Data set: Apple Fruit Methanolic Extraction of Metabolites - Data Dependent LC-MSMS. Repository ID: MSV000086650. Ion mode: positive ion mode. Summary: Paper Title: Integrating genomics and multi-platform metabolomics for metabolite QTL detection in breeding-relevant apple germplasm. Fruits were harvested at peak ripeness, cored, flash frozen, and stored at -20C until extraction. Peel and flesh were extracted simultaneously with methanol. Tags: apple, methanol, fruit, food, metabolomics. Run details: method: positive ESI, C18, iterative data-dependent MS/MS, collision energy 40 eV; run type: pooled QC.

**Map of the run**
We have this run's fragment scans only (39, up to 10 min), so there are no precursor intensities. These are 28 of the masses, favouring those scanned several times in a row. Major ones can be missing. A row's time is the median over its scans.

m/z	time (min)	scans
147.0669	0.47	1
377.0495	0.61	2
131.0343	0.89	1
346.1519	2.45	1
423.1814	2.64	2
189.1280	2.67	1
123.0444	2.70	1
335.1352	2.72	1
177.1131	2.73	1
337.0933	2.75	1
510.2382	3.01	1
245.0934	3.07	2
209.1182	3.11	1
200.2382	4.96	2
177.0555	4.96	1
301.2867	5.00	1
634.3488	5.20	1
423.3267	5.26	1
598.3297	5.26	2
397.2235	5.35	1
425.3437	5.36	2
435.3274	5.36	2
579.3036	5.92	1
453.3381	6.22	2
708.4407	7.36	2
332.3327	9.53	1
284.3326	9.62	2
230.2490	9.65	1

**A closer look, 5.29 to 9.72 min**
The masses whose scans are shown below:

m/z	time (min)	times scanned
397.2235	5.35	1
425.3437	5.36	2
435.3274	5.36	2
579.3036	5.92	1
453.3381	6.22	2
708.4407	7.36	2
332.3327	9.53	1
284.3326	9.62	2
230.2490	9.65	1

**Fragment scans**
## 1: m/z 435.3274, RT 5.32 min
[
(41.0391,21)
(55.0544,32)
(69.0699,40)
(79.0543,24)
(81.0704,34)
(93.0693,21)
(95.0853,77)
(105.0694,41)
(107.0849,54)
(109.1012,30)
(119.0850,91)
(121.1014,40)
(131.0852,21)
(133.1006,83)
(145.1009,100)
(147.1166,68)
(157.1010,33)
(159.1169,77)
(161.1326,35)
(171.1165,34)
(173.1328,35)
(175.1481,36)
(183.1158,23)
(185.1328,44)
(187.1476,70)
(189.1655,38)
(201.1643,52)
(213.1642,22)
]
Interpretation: The ion is C30H43O2+. Confidence 1.00.
Peak assignments: m/z 41.0391 C3H5+; m/z 55.0544 C4H7+; m/z 69.0699 C5H9+; m/z 79.0543 C6H7+; m/z 81.0704 C6H9+; m/z 93.0693 C7H9+; m/z 95.0853 C7H11+; m/z 105.0694 C8H9+; m/z 107.0849 C8H11+; m/z 109.1012 C8H13+; m/z 119.0850 C9H11+; m/z 121.1014 C9H13+; m/z 131.0852 C10H11+; m/z 133.1006 C10H13+; m/z 145.1009 C11H13+; m/z 147.1166 C11H15+; m/z 157.1010 C12H13+; m/z 159.1169 C12H15+; m/z 161.1326 C12H17+; m/z 171.1165 C13H15+; m/z 173.1328 C13H17+; m/z 175.1481 C13H19+; m/z 185.1328 C14H17+; m/z 187.1476 C14H19+; m/z 201.1643 C15H21+; m/z 213.1642 C16H21+

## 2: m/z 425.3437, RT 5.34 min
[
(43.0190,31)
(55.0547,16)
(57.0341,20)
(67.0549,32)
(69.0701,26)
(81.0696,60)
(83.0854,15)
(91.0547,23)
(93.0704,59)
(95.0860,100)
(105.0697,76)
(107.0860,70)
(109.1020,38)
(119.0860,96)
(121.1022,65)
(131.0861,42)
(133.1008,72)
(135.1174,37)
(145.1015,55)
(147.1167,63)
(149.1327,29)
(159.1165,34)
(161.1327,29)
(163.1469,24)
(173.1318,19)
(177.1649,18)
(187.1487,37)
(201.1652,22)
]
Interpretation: The ion is C29H45O2+. Confidence 0.99.
Peak assignments: m/z 55.0547 C4H7+; m/z 57.0341 C3H5O+; m/z 67.0549 C5H7+; m/z 69.0701 C5H9+; m/z 81.0696 C6H9+; m/z 83.0854 C6H11+; m/z 91.0547 C7H7+; m/z 93.0704 C7H9+; m/z 95.0860 C7H11+; m/z 105.0697 C8H9+; m/z 107.0860 C8H11+; m/z 109.1020 C8H13+; m/z 119.0860 C9H11+; m/z 121.1022 C9H13+; m/z 131.0861 C10H11+; m/z 133.1008 C10H13+; m/z 135.1174 C10H15+; m/z 145.1015 C11H13+; m/z 147.1167 C11H15+; m/z 149.1327 C11H17+; m/z 159.1165 C12H15+; m/z 161.1327 C12H17+; m/z 173.1318 C13H17+; m/z 177.1649 C13H21+; m/z 187.1487 C14H19+; m/z 201.1652 C15H21+

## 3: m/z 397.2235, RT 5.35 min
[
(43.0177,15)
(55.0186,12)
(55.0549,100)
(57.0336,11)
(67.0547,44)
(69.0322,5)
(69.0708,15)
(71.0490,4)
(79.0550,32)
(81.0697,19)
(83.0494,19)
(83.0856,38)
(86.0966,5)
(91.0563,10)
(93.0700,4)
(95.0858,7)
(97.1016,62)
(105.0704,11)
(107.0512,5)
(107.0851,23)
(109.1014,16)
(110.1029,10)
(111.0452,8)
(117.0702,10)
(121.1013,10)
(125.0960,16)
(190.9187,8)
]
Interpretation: Best ion formula, uncertain: C21H33O7+. Confidence 0.61.
Peak assignments: m/z 43.0177 C2H3O+; m/z 55.0186 C3H3O+; m/z 55.0549 C4H7+; m/z 57.0336 C3H5O+; m/z 67.0547 C5H7+; m/z 69.0708 C5H9+; m/z 71.0490 C4H7O+; m/z 79.0550 C6H7+; m/z 81.0697 C6H9+; m/z 83.0494 C5H7O+; m/z 83.0856 C6H11+; m/z 93.0700 C7H9+; m/z 95.0858 C7H11+; m/z 97.1016 C7H13+; m/z 105.0704 C8H9+; m/z 107.0851 C8H11+; m/z 109.1014 C8H13+; m/z 111.0452 C6H7O2+; m/z 117.0702 C9H9+; m/z 121.1013 C9H13+; m/z 125.0960 C8H13O+

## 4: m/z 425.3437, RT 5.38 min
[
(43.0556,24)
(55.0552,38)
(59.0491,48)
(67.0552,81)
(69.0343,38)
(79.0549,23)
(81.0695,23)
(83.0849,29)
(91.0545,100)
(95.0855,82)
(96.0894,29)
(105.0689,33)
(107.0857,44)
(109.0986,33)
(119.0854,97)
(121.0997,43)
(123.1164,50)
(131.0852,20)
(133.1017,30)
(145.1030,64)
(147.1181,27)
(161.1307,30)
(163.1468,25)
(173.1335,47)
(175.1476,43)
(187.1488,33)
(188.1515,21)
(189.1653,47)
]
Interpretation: The ion is C29H45O2+. Confidence 0.99.
Structure candidates for C29H44O2 [M+H]+, most likely first: 7% C=C(C)C1CCC2(C=O)CCC3(C)C(CCC4C5(C)CCC(=O)C(C)C5CCC43C)C12; 7% CC1CCC2(C=O)CCC3(C)C(=CCC4C5(C)CCC(=O)C(C)(C)C5CCC43C)C2C1; 86% other
Peak assignments: m/z 55.0552 C4H7+; m/z 59.0491 C3H7O+; m/z 67.0552 C5H7+; m/z 69.0343 C4H5O+; m/z 79.0549 C6H7+; m/z 81.0695 C6H9+; m/z 83.0849 C6H11+; m/z 91.0545 C7H7+; m/z 95.0855 C7H11+; m/z 107.0857 C8H11+; m/z 119.0854 C9H11+; m/z 123.1164 C9H15+; m/z 131.0852 C10H11+; m/z 133.1017 C10H13+; m/z 147.1181 C11H15+; m/z 173.1335 C13H17+; m/z 175.1476 C13H19+; m/z 187.1488 C14H19+; m/z 189.1653 C14H21+

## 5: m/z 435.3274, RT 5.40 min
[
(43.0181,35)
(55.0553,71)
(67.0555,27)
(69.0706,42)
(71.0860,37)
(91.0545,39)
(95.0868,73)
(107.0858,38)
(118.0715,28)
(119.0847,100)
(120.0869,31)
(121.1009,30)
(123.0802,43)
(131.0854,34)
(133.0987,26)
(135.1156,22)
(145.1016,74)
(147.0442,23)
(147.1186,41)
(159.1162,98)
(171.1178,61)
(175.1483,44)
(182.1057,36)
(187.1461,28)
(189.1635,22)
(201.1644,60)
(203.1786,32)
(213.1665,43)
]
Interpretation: Best ion formula, uncertain: C30H43O2+. Confidence 0.83.
Peak assignments: m/z 43.0181 C2H3O+; m/z 55.0553 C4H7+; m/z 69.0706 C5H9+; m/z 71.0860 C5H11+; m/z 91.0545 C7H7+; m/z 107.0858 C8H11+; m/z 121.1009 C9H13+; m/z 123.0802 C8H11O+; m/z 131.0854 C10H11+; m/z 145.1016 C11H13+; m/z 147.0442 C9H7O2+; m/z 159.1162 C12H15+; m/z 171.1178 C13H15+; m/z 175.1483 C13H19+; m/z 189.1635 C14H21+; m/z 201.1644 C15H21+

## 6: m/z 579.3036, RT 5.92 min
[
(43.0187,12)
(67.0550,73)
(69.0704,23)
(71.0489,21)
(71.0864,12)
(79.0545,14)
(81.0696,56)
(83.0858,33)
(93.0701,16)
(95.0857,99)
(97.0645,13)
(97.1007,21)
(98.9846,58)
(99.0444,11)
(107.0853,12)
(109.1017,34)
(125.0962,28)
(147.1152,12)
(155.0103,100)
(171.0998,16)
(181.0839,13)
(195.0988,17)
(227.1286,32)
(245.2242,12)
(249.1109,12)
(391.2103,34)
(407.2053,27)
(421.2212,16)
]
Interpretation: Low-mass fragments fit 109.1017 C8H13+, 107.0853 C8H11+, 97.1007 C7H13+, 95.0857 C7H11+, 93.0701 C7H9+, 83.0858 C6H11+, 81.0696 C6H9+, 79.0545 C6H7+, 71.0864 C5H11+, 69.0704 C5H9+, 67.0550 C5H7+, 43.0187 C2H3O+.

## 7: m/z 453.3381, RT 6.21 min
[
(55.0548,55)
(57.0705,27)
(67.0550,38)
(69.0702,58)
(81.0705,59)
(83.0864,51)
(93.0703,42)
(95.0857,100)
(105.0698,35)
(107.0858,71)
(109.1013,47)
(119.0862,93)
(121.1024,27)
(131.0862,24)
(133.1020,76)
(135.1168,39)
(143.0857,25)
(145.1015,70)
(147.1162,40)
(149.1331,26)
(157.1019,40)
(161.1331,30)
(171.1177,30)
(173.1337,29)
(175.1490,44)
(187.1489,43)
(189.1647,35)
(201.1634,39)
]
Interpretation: The ion is C30H45O3+. Confidence 1.00.
Peak assignments: m/z 55.0548 C4H7+; m/z 57.0705 C4H9+; m/z 67.0550 C5H7+; m/z 69.0702 C5H9+; m/z 81.0705 C6H9+; m/z 83.0864 C6H11+; m/z 93.0703 C7H9+; m/z 95.0857 C7H11+; m/z 105.0698 C8H9+; m/z 107.0858 C8H11+; m/z 109.1013 C8H13+; m/z 119.0862 C9H11+; m/z 121.1024 C9H13+; m/z 131.0862 C10H11+; m/z 133.1020 C10H13+; m/z 135.1168 C10H15+; m/z 143.0857 C11H11+; m/z 145.1015 C11H13+; m/z 147.1162 C11H15+; m/z 149.1331 C11H17+; m/z 157.1019 C12H13+; m/z 161.1331 C12H17+; m/z 171.1177 C13H15+; m/z 173.1337 C13H17+; m/z 175.1490 C13H19+; m/z 187.1489 C14H19+; m/z 189.1647 C14H21+; m/z 201.1634 C15H21+

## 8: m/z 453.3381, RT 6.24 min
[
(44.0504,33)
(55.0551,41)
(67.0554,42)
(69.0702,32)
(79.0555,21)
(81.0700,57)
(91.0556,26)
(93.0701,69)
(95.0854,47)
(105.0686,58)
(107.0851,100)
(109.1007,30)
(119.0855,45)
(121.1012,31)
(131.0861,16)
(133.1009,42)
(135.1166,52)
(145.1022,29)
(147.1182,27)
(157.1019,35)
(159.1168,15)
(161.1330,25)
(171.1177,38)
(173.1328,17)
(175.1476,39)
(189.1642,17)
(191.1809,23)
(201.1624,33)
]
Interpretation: The ion is C30H45O3+. Confidence 0.99.
Peak assignments: m/z 55.0551 C4H7+; m/z 67.0554 C5H7+; m/z 69.0702 C5H9+; m/z 81.0700 C6H9+; m/z 93.0701 C7H9+; m/z 95.0854 C7H11+; m/z 107.0851 C8H11+; m/z 109.1007 C8H13+; m/z 119.0855 C9H11+; m/z 121.1012 C9H13+; m/z 131.0861 C10H11+; m/z 133.1009 C10H13+; m/z 135.1166 C10H15+; m/z 145.1022 C11H13+; m/z 157.1019 C12H13+; m/z 159.1168 C12H15+; m/z 161.1330 C12H17+; m/z 171.1177 C13H15+; m/z 173.1328 C13H17+; m/z 175.1476 C13H19+; m/z 189.1642 C14H21+; m/z 191.1809 C14H23+

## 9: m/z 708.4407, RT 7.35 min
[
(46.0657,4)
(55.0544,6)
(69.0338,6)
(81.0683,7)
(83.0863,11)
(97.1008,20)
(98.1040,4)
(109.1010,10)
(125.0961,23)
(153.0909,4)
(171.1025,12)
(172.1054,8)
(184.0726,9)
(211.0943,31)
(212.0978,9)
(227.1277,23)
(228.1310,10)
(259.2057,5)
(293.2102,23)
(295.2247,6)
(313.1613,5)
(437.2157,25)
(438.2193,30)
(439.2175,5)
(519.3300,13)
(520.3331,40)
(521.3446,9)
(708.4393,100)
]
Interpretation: Low-mass fragments fit 171.1025 C9H15O3+, 109.1010 C8H13+, 97.1008 C7H13+, 83.0863 C6H11+, 55.0544 C4H7+, 46.0657 C2H8N+.

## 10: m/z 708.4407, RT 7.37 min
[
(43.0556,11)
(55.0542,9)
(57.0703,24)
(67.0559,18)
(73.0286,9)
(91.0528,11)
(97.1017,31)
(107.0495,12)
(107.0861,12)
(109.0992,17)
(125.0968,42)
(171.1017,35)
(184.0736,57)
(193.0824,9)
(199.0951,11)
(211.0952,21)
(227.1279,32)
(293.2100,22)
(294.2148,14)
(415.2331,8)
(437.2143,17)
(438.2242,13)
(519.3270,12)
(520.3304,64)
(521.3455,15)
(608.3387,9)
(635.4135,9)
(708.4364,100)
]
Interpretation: Low-mass fragments fit 125.0968 C8H13O+, 107.0861 C8H11+, 97.1017 C7H13+, 73.0286 C3H5O2+, 57.0703 C4H9+, 55.0542 C4H7+.

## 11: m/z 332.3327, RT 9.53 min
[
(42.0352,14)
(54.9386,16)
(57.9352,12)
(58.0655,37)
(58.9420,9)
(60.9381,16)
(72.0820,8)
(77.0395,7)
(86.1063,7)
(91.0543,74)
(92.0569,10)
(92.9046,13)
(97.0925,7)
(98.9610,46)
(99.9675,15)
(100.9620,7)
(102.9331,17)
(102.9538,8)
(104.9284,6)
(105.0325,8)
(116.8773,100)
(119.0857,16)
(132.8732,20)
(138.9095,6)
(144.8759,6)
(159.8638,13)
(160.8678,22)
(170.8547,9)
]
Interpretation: Best ion formula, uncertain: C23H42N+. Some main peaks are unassigned, so the spectrum may be mixed.

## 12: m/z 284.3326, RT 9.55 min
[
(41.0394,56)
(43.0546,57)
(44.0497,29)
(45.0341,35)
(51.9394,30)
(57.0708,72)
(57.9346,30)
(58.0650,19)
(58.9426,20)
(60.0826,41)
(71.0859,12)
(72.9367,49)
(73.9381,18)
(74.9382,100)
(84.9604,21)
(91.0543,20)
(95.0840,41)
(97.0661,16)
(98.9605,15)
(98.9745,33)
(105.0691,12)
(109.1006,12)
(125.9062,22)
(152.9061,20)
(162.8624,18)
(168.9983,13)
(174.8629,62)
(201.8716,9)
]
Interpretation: The ion is C19H42N+. Some main peaks are unassigned, so the spectrum may be mixed.

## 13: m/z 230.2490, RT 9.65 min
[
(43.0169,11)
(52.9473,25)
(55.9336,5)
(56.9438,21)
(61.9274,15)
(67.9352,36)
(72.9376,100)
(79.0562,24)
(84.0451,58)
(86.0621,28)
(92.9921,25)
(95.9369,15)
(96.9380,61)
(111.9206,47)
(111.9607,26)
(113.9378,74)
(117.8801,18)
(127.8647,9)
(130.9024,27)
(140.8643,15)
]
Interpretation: Best ion formula, uncertain: C14H32NO+. Some main peaks are unassigned, so the spectrum may be mixed.

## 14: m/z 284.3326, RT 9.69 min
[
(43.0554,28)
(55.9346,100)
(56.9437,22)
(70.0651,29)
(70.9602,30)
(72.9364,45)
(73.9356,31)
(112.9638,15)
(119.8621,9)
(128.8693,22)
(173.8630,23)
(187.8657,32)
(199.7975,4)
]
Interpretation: Best ion formula, uncertain: C19H42N+. Some main peaks are unassigned, so the spectrum may be mixed.

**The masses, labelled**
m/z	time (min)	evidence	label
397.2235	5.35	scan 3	tentatively C21H33O7+
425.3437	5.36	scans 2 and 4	C29H45O2+
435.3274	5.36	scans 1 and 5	C30H43O2+
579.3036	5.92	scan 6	unlabelled
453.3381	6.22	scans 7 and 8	C30H45O3+
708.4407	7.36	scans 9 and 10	unlabelled
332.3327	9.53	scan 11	tentatively C23H42N+ (the spectrum may be mixed)
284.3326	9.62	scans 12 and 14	probably C19H42N+ (the spectrum may be mixed)
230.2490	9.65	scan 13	tentatively C14H32NO+ (the spectrum may be mixed)